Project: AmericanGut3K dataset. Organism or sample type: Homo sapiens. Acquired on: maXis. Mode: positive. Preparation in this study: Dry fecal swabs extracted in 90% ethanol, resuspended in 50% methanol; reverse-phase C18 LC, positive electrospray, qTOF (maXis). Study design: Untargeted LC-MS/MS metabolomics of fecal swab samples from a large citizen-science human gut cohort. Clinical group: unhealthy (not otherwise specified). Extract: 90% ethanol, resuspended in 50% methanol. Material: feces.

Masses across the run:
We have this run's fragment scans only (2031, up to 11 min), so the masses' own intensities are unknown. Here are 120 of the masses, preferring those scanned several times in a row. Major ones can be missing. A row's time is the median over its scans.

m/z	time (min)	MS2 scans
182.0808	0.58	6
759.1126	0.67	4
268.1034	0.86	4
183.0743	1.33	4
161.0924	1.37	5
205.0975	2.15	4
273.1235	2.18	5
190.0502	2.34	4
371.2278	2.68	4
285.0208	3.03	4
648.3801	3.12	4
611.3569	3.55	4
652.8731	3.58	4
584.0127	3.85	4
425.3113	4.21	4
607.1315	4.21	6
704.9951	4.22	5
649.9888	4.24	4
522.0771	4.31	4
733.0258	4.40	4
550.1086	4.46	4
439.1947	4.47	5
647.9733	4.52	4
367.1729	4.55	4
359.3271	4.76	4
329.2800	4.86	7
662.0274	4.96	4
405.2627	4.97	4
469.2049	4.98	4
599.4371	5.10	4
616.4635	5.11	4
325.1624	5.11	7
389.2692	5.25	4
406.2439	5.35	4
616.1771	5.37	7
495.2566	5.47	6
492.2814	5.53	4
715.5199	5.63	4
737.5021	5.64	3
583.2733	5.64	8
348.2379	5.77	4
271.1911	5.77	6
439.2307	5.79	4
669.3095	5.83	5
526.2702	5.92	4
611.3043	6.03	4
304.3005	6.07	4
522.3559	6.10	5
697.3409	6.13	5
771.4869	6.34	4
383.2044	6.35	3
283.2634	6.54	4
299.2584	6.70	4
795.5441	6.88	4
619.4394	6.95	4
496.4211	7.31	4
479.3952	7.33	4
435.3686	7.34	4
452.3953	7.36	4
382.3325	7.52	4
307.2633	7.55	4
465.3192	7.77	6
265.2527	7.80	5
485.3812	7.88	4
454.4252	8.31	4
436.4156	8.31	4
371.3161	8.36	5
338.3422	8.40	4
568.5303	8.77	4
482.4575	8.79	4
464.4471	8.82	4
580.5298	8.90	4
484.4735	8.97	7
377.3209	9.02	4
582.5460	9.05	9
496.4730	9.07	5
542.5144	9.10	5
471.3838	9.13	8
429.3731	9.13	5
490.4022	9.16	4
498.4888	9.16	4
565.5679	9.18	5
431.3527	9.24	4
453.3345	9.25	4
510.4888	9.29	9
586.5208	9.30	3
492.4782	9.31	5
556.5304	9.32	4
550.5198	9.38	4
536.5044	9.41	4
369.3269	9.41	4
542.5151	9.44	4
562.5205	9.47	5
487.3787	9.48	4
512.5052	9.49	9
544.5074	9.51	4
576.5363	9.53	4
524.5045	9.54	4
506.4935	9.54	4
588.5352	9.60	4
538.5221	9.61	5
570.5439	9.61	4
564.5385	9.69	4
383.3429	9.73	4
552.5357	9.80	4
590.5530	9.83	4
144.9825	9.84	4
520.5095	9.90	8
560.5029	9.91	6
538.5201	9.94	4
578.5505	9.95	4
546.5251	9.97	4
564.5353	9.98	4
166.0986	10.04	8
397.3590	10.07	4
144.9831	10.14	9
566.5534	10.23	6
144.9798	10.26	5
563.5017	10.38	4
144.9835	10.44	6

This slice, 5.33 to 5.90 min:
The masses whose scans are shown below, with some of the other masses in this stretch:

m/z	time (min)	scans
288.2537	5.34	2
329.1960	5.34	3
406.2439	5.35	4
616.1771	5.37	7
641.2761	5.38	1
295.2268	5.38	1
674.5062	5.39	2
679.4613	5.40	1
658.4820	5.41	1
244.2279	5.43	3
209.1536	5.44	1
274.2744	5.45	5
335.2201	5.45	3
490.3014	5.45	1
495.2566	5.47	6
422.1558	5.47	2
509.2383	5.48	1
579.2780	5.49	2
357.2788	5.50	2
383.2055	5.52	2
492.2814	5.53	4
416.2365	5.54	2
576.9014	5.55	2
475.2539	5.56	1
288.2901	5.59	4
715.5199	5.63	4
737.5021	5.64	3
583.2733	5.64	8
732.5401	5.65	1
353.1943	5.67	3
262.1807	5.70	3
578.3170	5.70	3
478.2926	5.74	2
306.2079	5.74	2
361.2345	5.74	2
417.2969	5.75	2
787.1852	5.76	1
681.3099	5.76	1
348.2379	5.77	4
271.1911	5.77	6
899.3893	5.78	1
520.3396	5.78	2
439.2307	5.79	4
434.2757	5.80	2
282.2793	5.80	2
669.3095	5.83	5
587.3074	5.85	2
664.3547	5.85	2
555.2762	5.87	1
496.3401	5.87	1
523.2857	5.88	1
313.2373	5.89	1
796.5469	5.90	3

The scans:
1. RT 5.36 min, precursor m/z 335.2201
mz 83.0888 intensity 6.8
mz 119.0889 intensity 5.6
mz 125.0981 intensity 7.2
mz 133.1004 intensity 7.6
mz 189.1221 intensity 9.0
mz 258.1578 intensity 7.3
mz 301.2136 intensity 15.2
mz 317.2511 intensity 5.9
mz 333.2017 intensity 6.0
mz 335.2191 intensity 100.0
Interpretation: Ion formula probably C18H32NaO4+. This scan alone may not settle the call.

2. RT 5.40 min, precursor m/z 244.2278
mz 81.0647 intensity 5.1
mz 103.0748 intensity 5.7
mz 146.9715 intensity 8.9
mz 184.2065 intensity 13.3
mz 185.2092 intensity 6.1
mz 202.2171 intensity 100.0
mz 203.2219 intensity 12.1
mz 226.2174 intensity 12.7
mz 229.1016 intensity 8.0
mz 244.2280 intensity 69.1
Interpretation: Ion C14H30NO2+, likely [M+H]+ of C14H29NO2; structure open. This scan alone may not settle the call.
Peaks: 103.0748 C5H11O2+; 184.2065 C12H26N+ (loss of C2H4O2); 202.2171 C12H28NO+ (loss of C2H2O); 226.2174 C14H28NO+ (loss of H2O); 244.2280 C14H30NO2+ (precursor)
Possible structures for C14H29NO2 [M+H]+ (probability): N-(10-hydroxy-10-methylundecyl)acetamide, CC(=O)NCCCCCCCCCC(C)(C)O 0.16; N-(12-hydroxydodecyl)acetamide, CC(=O)NCCCCCCCCCCCCO 0.07; N-lauroylethanolamine, CCCCCCCCCCCC(=O)NCCO 0.04; not listed 0.73

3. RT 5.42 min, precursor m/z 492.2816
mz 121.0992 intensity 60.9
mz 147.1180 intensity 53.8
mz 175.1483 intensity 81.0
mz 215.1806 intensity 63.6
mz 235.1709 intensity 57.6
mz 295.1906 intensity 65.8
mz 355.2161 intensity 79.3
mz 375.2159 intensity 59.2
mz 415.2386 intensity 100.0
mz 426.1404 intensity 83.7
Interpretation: Ion formula C23H42NO10+; adduct and structure open. This scan alone may not settle the call.

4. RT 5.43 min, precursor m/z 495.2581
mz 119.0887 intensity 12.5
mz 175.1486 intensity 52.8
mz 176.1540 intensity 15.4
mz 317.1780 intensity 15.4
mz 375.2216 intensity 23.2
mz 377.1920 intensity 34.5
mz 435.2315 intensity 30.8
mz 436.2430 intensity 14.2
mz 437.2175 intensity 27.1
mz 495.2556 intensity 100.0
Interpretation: Ion formula probably C24H40NaO9+. This scan alone may not settle the call.

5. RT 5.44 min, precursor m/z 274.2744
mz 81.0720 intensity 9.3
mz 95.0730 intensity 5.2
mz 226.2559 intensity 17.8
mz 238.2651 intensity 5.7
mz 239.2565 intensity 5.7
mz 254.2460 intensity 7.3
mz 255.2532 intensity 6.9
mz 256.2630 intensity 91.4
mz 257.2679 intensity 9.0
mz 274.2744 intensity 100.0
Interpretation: Ion formula C16H36NO2+; adduct and structure open.
Peaks: 256.2630 C16H34NO+ (loss of H2O); 274.2744 C16H36NO2+ (precursor)

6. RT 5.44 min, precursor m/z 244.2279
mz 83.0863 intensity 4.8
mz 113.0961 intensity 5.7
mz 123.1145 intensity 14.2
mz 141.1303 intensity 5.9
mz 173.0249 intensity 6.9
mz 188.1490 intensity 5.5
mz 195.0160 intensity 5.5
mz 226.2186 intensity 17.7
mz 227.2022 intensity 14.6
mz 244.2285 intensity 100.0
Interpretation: Ion formula probably C14H30NO2+.

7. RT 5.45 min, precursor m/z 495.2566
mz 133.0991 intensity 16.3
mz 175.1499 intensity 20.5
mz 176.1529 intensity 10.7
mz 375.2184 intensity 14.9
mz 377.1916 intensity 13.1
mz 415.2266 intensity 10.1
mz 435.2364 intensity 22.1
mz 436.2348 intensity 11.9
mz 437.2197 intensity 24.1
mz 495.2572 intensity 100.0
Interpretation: Ion formula probably C24H40NaO9+.

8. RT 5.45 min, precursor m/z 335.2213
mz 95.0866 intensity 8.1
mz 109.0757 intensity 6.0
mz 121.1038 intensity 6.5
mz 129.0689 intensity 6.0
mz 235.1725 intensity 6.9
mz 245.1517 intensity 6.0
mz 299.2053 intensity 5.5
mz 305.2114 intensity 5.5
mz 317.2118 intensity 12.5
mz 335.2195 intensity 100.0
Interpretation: Mass differences fit H2O to 317.2118, CH2O to 305.2114. By mass alone: 109.0757 C6H9N2+.

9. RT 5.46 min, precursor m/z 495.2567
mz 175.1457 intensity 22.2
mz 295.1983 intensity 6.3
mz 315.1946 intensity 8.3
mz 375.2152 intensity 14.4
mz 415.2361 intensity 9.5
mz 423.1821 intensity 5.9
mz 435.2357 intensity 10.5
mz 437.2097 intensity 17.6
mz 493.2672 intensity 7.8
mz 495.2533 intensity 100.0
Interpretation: Mass differences fit C2H4O2 to 435.2357, C6H12O6 to 315.1946.

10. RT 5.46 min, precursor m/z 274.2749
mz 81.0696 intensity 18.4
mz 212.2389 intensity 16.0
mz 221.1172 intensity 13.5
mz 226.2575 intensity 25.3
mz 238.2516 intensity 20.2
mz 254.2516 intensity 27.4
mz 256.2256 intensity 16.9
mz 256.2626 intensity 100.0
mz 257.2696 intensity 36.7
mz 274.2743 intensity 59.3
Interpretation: Ion formula probably C16H36NO2+.

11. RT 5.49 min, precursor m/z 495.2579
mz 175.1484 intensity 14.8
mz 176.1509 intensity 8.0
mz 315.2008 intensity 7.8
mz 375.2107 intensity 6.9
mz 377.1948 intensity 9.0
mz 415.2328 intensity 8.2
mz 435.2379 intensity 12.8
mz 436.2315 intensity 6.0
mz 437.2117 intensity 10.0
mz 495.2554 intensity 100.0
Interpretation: Mass differences fit C2H4O2 to 435.2379.

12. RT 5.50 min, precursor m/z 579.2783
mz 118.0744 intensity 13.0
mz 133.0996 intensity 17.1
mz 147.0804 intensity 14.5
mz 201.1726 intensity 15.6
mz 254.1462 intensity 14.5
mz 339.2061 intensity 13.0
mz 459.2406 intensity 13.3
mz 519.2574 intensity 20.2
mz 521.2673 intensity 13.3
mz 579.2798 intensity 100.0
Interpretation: Ion formula probably C28H44NaO11+. This scan alone may not settle the call.

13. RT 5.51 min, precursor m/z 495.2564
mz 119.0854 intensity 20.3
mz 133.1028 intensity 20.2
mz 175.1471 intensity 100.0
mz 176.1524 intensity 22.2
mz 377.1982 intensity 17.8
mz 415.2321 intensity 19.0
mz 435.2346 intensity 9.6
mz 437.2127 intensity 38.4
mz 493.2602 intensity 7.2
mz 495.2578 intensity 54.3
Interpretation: Ion formula probably C24H40NaO9+. This scan alone may not settle the call.

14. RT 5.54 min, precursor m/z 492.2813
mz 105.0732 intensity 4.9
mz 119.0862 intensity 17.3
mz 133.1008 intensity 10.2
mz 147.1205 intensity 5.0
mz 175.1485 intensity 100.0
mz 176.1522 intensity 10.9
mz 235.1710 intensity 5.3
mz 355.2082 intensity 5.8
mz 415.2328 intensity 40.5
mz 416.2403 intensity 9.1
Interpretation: Ion C23H42NO10+, likely [M+NH4]+ of C23H38O10; structure open.
Peaks: 119.0862 C9H11+; 175.1485 C13H19+; 415.2328 C21H35O8+ (loss of C2H7NO2)
Possible structures for C23H38O10 [M+NH4]+ (probability): (4,6,7,9-tetraacetyloxy-5-propyldecan-2-yl) acetate, CCCC(C(CC(C)OC(C)=O)OC(C)=O)C(OC(C)=O)C(CC(C)OC(C)=O)OC(C)=O 0.09; CCCC(CC(CC(CC(CC(C)OC(C)=O)OC(C)=O)OC(C)=O)OC(C)=O)OC(C)=O (in silico) 0.05; not listed 0.86

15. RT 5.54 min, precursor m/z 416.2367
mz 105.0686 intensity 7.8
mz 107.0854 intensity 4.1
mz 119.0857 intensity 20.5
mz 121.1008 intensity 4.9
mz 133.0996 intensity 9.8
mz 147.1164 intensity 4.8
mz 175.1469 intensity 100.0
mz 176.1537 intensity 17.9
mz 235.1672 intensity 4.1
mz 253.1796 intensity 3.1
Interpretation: Ion formula probably C23H34N3O2S+. This scan alone may not settle the call.

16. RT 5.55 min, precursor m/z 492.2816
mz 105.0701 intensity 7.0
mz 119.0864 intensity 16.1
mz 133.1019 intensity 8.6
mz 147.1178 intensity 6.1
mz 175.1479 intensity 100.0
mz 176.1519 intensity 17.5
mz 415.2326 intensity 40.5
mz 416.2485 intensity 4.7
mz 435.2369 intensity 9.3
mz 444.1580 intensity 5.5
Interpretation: Ion C23H42NO10+, likely [M+NH4]+ of C23H38O10; structure open.
Peaks: 105.0701 C8H9+; 119.0864 C9H11+; 147.1178 C11H15+; 175.1479 C13H19+; 415.2326 C21H35O8+ (loss of C2H7NO2); 416.2485 C17H38NO10+ (loss of C6H4)
Possible structures for C23H38O10 [M+NH4]+ (probability): (4,6,7,9-tetraacetyloxy-5-propyldecan-2-yl) acetate, CCCC(C(CC(C)OC(C)=O)OC(C)=O)C(OC(C)=O)C(CC(C)OC(C)=O)OC(C)=O 0.09; CCCC(CC(CC(CC(CC(C)OC(C)=O)OC(C)=O)OC(C)=O)OC(C)=O)OC(C)=O (in silico) 0.05; not listed 0.86

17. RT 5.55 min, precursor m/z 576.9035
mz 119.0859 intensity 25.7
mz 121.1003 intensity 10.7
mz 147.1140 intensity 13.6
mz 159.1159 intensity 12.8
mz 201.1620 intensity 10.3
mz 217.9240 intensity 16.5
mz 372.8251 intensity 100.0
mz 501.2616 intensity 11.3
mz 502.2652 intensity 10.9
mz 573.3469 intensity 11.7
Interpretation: By mass alone: 119.0859 C9H11+.

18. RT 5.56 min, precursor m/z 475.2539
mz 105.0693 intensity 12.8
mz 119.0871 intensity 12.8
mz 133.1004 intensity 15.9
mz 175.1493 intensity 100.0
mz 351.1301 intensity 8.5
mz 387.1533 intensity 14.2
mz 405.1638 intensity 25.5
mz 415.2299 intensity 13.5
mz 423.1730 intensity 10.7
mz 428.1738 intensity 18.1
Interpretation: Comes out with scan 14, and the two masses fit one molecule, C23H38O10, as [M+NH4]+ there and [M+H]+ here. So this ion is probably C23H39O10+.
Peaks: 105.0693 C8H9+; 175.1493 C13H19+; 351.1301 C14H23O10+

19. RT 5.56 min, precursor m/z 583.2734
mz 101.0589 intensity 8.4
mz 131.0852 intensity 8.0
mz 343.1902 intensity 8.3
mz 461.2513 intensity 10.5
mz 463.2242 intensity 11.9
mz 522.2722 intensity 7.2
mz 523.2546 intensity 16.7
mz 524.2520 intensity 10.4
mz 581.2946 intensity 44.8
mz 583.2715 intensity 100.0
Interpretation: Ion formula probably C27H44NaO12+. This scan alone may not settle the call.

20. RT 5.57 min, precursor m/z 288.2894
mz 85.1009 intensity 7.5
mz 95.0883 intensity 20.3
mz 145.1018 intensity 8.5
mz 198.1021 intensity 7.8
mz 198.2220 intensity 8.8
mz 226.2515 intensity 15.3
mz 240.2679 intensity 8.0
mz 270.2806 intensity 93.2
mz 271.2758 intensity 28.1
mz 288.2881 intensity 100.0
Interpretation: By mass alone: 85.1009 C6H13+.

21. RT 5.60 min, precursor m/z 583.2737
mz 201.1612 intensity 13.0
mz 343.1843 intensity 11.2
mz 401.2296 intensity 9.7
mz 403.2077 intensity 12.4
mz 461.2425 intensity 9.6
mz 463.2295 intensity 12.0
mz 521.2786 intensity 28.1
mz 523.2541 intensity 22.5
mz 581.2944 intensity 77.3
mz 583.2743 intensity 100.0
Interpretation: Ion formula probably C27H44NaO12+. This scan alone may not settle the call.

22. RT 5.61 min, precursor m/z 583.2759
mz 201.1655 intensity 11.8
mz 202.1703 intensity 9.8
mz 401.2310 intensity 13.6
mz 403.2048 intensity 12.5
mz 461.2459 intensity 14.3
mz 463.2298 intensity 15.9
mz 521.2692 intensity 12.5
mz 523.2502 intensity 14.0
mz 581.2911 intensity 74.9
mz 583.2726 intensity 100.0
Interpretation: Ion formula probably C29H43O12+. This scan alone may not settle the call.

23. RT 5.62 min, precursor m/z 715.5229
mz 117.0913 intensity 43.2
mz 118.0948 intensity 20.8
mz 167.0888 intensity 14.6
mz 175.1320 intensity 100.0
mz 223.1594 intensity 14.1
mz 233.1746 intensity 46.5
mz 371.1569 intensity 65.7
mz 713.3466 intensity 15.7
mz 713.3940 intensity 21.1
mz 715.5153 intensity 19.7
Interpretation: Ion formula C36H75O13+; adduct and structure open. This scan alone may not settle the call.

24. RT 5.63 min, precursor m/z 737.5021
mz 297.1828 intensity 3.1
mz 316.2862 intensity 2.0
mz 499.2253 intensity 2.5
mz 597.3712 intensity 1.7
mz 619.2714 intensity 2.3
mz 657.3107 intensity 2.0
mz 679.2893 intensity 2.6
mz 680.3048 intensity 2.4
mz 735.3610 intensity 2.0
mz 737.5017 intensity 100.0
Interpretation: Ion formula C36H74NaO13+; adduct and structure open. This ion alone may not settle the call.

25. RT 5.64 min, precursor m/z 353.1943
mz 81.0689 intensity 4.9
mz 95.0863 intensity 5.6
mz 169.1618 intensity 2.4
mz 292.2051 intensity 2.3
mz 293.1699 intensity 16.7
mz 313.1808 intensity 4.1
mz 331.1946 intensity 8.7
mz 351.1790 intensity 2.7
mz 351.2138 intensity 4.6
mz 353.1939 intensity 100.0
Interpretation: Ion formula probably C17H30NaO6+. This scan alone may not settle the call.

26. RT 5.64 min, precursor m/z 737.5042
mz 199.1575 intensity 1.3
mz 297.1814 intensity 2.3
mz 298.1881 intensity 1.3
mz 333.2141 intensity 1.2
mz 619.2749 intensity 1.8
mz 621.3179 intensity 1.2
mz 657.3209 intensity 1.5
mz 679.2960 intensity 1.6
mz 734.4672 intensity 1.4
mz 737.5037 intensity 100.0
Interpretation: Ion formula probably C36H74NaO13+. This ion alone may not settle the call.

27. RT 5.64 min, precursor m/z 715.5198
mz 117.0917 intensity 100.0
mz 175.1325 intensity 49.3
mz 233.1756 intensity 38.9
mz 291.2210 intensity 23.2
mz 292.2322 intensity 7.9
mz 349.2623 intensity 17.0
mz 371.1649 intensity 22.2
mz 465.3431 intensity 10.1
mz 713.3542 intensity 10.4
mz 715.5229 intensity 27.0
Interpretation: Tentatively PPG (12), CC(O)COC(C)COC(C)COC(C)COC(C)COC(C)COC(C)COC(C)COC(C)COC(C)COC(C)COC(C)CO (C36H74O13, [M+H]+). Likely class: Organooxygen compounds.
Peaks: 117.0917 C6H13O2+; 175.1325 C9H19O3+; 233.1756 C12H25O4+; 465.3431 C24H49O8+; 715.5229 C36H75O13+ (precursor)
Possible structures for C36H74O13 [M+H]+ (probability): PPG (12), CC(O)COC(C)COC(C)COC(C)COC(C)COC(C)COC(C)COC(C)COC(C)COC(C)COC(C)COC(C)CO 0.52; not listed 0.48

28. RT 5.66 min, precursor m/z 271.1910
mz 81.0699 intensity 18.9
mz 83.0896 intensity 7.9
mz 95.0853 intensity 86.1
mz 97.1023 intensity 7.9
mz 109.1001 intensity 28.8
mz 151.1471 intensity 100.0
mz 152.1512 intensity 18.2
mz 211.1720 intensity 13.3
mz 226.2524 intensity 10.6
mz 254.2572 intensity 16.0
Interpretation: Ion formula C15H27O4+; adduct and structure open. This scan alone may not settle the call.

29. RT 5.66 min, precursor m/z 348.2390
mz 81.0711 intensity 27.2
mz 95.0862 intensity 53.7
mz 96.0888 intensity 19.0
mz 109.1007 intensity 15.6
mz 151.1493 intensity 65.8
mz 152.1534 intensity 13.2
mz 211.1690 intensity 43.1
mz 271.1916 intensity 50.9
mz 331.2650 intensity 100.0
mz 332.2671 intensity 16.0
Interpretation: Ion formula probably C17H34NO6+. This scan alone may not settle the call.
Peaks: 95.0862 C7H11+; 109.1007 C8H13+; 151.1493 C11H19+; 211.1690 C13H23O2+; 271.1916 C15H27O4+ (loss of C2H7NO2)

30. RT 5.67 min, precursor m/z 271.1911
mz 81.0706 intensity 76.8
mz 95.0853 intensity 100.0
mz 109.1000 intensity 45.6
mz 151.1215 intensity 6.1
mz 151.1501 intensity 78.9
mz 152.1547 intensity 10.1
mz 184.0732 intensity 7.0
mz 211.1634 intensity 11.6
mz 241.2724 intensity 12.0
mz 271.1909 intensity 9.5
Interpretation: Ion formula C15H27O4+; adduct and structure open. This scan alone may not settle the call.
Peaks: 81.0706 C6H9+; 95.0853 C7H11+; 271.1909 C15H27O4+ (precursor)
Possible structures for C15H26O4 [M+H]+ (probability): methyl 2-acetyloxy-1-hexylcyclopentane-1-carboxylate, CCCCCCC1(C(=O)OC)CCCC1OC(C)=O 0.10; CC(=O)OCCC1C(C)(C)CCCC1(C)OC(C)=O 0.06; COC(=O)CCC1(C)C(C(=O)OC)CCC(C)C1C 0.04; not listed 0.80

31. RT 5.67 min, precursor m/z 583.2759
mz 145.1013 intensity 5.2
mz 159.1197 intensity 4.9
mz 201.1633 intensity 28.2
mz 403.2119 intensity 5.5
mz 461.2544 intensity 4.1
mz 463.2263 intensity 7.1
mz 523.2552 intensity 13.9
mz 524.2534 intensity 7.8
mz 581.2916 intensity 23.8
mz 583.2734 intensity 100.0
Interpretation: Ion formula probably C29H43O12+.
Peaks: 145.1013 C11H13+; 201.1633 C15H21+; 403.2119 C23H31O6+; 461.2544 C26H37O7+; 523.2552 C27H39O10+ (loss of C2H4O2); 583.2734 C29H43O12+ (precursor)

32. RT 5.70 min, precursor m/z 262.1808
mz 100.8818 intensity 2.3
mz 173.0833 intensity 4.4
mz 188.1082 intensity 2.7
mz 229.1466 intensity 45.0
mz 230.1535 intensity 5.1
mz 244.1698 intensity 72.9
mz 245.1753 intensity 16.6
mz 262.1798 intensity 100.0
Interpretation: Ion C16H24NO2+, likely [M+H]+ of C16H23NO2; structure open.
Peaks: 229.1466 C15H19NO+•; 230.1535 C15H20NO+ (loss of CH4O); 244.1698 C16H22NO+ (loss of H2O); 262.1798 C16H24NO2+ (precursor)

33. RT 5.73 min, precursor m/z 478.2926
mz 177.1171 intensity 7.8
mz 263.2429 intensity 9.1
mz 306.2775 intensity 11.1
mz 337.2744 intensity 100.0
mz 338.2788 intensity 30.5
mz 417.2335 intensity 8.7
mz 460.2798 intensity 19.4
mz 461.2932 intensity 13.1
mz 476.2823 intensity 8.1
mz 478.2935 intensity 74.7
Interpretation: lysophosphatidylethanolamine; LPE 18:2; C23H44NO7P; [M+H]+. The chain is known only by its carbons and double bonds.
Peaks: 337.2744 C21H37O3+; 478.2935 C23H45NO7P+ (precursor)

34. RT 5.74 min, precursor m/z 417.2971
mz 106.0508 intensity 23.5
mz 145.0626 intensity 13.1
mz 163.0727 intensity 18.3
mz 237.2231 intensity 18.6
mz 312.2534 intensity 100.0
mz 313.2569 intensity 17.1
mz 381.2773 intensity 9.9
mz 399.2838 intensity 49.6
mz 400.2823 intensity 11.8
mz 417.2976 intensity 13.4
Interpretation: Ion formula probably C21H41N2O6+. This scan alone may not settle the call.

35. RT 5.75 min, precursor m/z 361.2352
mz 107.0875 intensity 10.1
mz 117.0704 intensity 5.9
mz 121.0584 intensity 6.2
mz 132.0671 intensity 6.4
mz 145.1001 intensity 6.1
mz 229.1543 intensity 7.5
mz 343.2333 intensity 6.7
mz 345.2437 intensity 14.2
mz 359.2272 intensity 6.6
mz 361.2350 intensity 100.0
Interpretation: Ion formula probably C20H34NaO4+. This scan alone may not settle the call.

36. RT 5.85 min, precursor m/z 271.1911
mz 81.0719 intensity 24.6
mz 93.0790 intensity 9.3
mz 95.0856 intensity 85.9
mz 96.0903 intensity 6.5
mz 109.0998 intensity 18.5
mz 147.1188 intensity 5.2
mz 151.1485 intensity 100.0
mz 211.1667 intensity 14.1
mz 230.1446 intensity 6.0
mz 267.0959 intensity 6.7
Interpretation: Ion formula C15H27O4+; adduct and structure open. This scan alone may not settle the call.
Peaks: 95.0856 C7H11+; 151.1485 C11H19+
Possible structures for C15H26O4 [M+H]+ (probability): methyl 2-acetyloxy-1-hexylcyclopentane-1-carboxylate, CCCCCCC1(C(=O)OC)CCCC1OC(C)=O 0.10; CC(=O)OCCC1C(C)(C)CCCC1(C)OC(C)=O 0.06; COC(=O)CCC1(C)C(C(=O)OC)CCC(C)C1C 0.04; not listed 0.80

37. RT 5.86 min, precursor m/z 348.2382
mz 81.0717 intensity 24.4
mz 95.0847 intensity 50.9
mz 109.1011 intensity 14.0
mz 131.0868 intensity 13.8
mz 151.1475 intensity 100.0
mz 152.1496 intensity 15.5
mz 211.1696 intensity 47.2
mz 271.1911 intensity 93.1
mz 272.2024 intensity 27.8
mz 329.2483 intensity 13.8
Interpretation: Ion formula probably C17H34NO6+.
Peaks: 109.1011 C8H13+; 151.1475 C11H19+; 211.1696 C13H23O2+; 271.1911 C15H27O4+ (loss of C2H7NO2)

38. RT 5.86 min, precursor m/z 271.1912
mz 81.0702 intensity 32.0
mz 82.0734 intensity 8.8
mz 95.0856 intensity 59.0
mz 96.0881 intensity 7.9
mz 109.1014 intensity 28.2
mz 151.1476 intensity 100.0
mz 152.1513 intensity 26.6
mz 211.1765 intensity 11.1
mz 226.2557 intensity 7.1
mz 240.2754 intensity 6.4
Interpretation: Ion formula probably C15H27O4+. This scan alone may not settle the call.
Peaks: 81.0702 C6H9+; 95.0856 C7H11+; 109.1014 C8H13+; 151.1476 C11H19+

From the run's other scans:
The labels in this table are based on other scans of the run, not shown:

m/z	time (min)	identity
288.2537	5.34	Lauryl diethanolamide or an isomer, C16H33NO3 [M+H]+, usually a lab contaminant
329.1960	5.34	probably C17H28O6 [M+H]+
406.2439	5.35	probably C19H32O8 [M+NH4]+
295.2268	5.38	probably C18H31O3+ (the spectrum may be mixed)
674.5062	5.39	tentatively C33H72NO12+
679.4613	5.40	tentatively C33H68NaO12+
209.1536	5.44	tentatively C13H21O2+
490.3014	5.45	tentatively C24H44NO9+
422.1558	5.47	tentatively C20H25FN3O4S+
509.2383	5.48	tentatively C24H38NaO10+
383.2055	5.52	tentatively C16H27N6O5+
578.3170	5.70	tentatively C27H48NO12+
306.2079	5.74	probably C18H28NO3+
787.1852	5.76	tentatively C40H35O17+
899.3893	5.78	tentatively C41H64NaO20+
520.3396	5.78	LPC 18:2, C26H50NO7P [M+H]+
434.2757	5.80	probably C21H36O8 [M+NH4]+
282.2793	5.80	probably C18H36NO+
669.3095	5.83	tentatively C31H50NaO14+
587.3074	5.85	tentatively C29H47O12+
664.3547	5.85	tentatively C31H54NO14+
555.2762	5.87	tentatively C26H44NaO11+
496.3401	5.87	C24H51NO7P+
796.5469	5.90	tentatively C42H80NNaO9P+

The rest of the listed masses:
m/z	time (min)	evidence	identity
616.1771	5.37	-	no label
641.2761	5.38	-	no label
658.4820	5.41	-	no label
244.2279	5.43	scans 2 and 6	probably C14H29NO2 [M+H]+
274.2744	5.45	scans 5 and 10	C16H36NO2+
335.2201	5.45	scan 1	tentatively C18H32NaO4+
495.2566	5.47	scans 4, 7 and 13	tentatively C24H40NaO9+
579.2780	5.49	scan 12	tentatively C28H44NaO11+
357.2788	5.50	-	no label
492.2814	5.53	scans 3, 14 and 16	probably C23H38O10 [M+NH4]+
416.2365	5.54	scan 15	tentatively C23H34N3O2S+
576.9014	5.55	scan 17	no label
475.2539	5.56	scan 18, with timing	probably [M+H]+ of the molecule that gives 492.2814 (C23H38O10)
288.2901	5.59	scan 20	no label
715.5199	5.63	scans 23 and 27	tentatively PPG (12), C36H74O13 [M+H]+, usually a lab contaminant
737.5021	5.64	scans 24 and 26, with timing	probably [M+Na]+ of the molecule that gives 715.5199 (tentatively PPG (12)), usually a lab contaminant
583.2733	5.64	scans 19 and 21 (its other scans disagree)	tentatively C27H44NaO12+
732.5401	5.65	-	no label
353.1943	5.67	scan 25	tentatively C17H30NaO6+
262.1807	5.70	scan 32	probably C16H23NO2 [M+H]+
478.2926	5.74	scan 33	LPE 18:2, C23H44NO7P [M+H]+
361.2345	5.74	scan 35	tentatively C20H34NaO4+
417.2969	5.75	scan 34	tentatively C21H41N2O6+
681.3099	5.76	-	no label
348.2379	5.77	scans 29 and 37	tentatively C17H34NO6+
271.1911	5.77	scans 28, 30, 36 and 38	probably C15H27O4+
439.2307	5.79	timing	probably [M+Na]+ of the molecule that gives 434.2757 (C21H36O8)
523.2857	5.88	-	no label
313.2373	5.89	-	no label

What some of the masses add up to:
- At 5.53 min, 2 masses probably come from one molecule, C23H38O10: 492.2814 [M+NH4]+ and 475.2539 [M+H]+.
- At 5.63 min, 2 masses probably come from one molecule, tentatively PPG (12) (C36H74O13), usually a lab contaminant: 715.5199 [M+H]+ and 737.5021 [M+Na]+.
- At 5.80 min, 2 masses probably come from one molecule, C21H36O8: 434.2757 [M+NH4]+ and 439.2307 [M+Na]+.